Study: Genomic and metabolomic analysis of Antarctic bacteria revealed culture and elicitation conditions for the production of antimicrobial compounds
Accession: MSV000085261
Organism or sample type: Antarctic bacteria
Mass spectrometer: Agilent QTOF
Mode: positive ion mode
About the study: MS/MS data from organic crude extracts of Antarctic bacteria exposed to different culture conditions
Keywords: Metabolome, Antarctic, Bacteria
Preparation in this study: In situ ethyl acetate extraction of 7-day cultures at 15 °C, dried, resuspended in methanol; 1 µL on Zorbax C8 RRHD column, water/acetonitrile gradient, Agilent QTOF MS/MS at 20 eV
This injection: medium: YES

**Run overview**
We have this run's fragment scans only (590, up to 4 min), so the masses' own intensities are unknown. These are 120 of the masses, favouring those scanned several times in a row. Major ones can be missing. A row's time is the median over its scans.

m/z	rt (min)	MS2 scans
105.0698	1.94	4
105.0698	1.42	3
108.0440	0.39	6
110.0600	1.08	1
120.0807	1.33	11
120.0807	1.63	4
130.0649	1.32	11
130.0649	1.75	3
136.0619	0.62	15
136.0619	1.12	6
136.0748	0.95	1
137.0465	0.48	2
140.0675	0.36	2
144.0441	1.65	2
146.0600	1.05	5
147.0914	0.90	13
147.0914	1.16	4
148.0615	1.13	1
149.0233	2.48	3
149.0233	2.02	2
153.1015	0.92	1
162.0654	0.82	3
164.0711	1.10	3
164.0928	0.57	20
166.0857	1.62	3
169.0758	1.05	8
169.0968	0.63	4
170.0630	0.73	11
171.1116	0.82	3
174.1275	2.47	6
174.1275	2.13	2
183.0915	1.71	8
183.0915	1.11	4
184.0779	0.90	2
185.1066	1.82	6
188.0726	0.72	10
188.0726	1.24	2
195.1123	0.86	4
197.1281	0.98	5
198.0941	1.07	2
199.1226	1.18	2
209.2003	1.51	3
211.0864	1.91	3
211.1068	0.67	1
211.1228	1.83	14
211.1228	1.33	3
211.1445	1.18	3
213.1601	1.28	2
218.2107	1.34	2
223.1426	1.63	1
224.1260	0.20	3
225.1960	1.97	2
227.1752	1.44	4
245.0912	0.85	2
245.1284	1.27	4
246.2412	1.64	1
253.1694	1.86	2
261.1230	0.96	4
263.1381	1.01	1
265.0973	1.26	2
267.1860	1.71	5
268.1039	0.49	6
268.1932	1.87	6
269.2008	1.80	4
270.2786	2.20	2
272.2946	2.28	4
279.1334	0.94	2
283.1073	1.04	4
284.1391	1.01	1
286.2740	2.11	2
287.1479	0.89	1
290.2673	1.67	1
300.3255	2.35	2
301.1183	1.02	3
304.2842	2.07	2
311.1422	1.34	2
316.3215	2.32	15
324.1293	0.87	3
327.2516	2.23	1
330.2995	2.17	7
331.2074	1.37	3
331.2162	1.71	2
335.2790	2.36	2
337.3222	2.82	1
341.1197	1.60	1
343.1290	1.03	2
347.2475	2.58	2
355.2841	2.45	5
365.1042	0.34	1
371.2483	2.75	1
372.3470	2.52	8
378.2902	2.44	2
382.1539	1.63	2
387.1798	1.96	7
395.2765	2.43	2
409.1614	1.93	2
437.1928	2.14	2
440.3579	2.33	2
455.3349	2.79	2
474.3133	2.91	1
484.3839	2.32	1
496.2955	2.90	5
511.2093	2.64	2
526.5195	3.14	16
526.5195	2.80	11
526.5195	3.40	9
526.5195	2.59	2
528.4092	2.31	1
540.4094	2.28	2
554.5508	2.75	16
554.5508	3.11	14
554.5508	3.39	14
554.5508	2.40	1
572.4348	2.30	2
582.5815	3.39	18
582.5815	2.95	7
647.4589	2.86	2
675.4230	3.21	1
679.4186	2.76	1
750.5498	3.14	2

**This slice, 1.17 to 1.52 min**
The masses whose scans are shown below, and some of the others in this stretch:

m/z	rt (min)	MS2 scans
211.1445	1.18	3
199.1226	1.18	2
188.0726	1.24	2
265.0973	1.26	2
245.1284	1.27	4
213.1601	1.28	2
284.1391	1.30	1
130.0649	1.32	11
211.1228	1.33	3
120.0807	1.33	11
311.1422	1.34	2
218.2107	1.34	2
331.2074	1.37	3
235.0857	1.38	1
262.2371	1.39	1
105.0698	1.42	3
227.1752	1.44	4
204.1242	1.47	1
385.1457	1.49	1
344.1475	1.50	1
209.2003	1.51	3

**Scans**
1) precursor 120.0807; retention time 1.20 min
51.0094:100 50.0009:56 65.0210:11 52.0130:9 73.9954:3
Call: Ion formula C8H10N+; adduct and structure open. Estimated probability 0.99.
Peak assignments: 50.0009 C3N+

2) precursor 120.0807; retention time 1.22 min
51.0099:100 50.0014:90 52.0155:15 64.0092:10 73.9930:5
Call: Ion formula C8H10N+; adduct and structure open. Estimated probability 0.99.
Peak assignments: 50.0014 C3N+

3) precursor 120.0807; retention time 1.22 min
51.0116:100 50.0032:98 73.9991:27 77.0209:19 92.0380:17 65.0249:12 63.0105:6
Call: Ion formula C8H10N+; adduct and structure open. Estimated probability 0.99.
Peak assignments: 50.0032 C3N+

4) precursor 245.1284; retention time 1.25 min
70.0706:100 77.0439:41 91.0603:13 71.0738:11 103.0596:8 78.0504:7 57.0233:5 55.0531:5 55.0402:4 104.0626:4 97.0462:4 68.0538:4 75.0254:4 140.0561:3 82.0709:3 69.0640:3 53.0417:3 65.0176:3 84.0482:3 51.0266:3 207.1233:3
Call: Likely formula C14H16N2O2 ([M+H]+, ion C14H17N2O2+). Much of the strong signal is not assigned to this ion.

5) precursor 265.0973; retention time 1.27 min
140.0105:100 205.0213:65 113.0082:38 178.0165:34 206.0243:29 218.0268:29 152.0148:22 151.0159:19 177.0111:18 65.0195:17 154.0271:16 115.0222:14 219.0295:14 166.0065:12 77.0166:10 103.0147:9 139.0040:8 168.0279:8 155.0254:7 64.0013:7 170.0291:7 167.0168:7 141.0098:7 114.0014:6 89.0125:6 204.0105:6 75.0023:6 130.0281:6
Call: Tentative composition C16H13N2O2+. This scan alone may not settle the call. Much of the strong signal is not assigned to this ion.

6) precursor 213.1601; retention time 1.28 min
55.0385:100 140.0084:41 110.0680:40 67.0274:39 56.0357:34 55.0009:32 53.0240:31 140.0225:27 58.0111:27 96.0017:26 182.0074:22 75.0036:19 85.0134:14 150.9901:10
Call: Tentative composition C11H21N2O2+. This scan alone may not settle the call. Much of the strong signal is not assigned to this ion.

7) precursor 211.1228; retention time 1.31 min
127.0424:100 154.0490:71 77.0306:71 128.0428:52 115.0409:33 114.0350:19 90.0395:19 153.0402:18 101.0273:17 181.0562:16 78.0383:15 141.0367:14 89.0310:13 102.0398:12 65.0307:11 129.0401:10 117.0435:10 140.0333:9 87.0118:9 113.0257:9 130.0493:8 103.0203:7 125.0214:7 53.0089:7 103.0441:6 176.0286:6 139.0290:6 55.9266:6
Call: Tentative composition C14H15N2+. This scan alone may not settle the call. Much of the strong signal is not assigned to this ion.

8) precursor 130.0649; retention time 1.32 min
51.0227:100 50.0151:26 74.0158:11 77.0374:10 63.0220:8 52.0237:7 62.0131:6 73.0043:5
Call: Quinoline, C9H7N, [M+H]+, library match (level 2). SMILES c1ccc2ncccc2c1.
Peak assignments: 51.0227 C4H3+; 63.0220 C5H3+; 77.0374 C6H5+ phenyl

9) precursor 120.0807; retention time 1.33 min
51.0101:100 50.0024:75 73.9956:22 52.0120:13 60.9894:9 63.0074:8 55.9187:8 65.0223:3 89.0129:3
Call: Ion formula C8H10N+; adduct and structure open. Estimated probability 0.99.
Peak assignments: 50.0024 C3N+

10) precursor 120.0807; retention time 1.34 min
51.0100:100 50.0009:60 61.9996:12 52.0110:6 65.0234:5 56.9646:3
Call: Ion formula C8H10N+; adduct and structure open. Estimated probability 0.99.
Peak assignments: 50.0009 C3N+

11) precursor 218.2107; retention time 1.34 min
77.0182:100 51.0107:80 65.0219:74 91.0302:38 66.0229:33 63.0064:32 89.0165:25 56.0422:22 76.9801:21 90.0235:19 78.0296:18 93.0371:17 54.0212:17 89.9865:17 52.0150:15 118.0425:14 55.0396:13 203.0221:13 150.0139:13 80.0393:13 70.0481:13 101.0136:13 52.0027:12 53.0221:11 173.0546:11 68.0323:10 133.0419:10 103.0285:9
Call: Tentative composition C12H28NO2+. This scan alone may not settle the call. Much of the strong signal is not assigned to this ion.

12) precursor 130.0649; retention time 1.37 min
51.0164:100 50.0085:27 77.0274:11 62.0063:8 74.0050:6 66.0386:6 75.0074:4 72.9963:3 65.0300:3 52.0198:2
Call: Tentative composition C9H8N+. Much of the strong signal is not assigned to this ion.

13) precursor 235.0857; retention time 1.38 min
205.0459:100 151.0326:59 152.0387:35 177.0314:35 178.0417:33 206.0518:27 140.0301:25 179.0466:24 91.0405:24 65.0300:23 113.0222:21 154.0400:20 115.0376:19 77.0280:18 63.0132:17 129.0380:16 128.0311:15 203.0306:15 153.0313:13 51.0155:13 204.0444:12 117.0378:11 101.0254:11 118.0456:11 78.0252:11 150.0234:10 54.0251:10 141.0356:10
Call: Ion formula C15H11N2O+; adduct and structure open. This scan alone may not settle the call. Much of the strong signal is not assigned to this ion.

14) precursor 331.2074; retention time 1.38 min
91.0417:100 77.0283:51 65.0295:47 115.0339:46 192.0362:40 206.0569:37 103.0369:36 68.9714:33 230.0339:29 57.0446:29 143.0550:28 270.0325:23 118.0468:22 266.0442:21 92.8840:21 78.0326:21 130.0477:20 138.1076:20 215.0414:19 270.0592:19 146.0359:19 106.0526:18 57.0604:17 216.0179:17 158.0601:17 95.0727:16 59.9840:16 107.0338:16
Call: Low-mass fragments fit 57.0446 C2H5N2+.

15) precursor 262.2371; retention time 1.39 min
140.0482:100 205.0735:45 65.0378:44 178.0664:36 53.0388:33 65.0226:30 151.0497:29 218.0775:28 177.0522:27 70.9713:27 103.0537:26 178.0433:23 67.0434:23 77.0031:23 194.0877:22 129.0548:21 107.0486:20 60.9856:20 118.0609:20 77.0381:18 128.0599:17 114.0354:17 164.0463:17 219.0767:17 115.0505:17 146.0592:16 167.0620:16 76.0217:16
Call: Tentative composition C14H32NO3+. This scan alone may not settle the call. Much of the strong signal is not assigned to this ion.

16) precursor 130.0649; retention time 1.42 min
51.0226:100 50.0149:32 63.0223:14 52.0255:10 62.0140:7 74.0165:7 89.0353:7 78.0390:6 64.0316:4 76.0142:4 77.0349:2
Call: Tentative: Quinoline (C9H7N, [M+H]+), c1ccnc2ccccc12, or a close isomer. Belongs to Quinolines and derivatives.
Peak assignments: 51.0226 C4H3+; 63.0223 C5H3+

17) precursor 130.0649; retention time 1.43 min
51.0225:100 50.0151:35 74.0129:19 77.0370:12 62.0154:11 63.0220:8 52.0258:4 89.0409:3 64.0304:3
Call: C9H7N, seen as [M+H]+. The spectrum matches Quinoline, c1ccc2ncccc2c1 (MSI level 2). Belongs to Quinolines and derivatives.
Peak assignments: 51.0225 C4H3+; 63.0220 C5H3+; 77.0370 C6H5+ phenyl

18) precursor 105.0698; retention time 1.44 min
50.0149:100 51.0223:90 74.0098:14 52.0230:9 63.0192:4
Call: Ion formula C8H9+; adduct and structure open. Estimated probability 1.00.
Peak assignments: 51.0223 C4H3+

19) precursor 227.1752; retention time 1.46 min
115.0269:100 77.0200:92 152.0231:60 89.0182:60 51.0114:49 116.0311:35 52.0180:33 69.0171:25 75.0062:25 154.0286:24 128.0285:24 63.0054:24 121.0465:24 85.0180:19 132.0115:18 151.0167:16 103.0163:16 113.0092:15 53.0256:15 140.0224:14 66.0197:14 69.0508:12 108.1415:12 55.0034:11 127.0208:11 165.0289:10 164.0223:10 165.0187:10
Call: Tentative composition C12H23N2O2+. This scan alone may not settle the call. Much of the strong signal is not assigned to this ion.

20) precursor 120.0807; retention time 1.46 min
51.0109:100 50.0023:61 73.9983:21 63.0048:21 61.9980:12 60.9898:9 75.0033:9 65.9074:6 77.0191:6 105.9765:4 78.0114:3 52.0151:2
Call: Ion formula C8H10N+; adduct and structure open. Estimated probability 0.99.
Peak assignments: 50.0023 C3N+

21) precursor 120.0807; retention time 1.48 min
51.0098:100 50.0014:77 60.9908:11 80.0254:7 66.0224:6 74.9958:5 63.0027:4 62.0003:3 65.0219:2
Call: Ion formula C8H10N+; adduct and structure open. Estimated probability 0.99.
Peak assignments: 50.0014 C3N+

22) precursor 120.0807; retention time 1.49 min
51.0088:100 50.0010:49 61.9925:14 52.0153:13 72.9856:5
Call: Ion formula C8H10N+; adduct and structure open. Estimated probability 0.99.
Peak assignments: 50.0010 C3N+

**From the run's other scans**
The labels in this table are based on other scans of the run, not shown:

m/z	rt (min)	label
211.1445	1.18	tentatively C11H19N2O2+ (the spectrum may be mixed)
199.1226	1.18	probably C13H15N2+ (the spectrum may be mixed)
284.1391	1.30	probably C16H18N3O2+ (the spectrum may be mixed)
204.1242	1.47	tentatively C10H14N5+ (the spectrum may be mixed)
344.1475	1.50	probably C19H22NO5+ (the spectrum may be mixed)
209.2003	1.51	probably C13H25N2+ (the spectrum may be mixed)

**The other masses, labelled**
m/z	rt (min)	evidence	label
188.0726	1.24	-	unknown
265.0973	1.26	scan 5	tentatively C16H13N2O2+ (the spectrum may be mixed)
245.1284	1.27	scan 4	probably C14H16N2O2 [M+H]+ (the spectrum may be mixed)
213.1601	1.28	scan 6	tentatively C11H21N2O2+ (the spectrum may be mixed)
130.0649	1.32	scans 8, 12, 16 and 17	putatively Quinoline, C9H7N [M+H]+
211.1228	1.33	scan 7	tentatively C14H15N2+ (the spectrum may be mixed)
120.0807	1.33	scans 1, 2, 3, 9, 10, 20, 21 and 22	C8H10N+
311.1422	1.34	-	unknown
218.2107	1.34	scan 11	tentatively C12H28NO2+ (the spectrum may be mixed)
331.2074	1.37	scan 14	unknown
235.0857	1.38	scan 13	probably C15H11N2O+ (the spectrum may be mixed)
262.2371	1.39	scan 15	tentatively C14H32NO3+ (the spectrum may be mixed)
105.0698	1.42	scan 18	C8H9+
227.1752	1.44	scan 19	tentatively C12H23N2O2+ (the spectrum may be mixed)
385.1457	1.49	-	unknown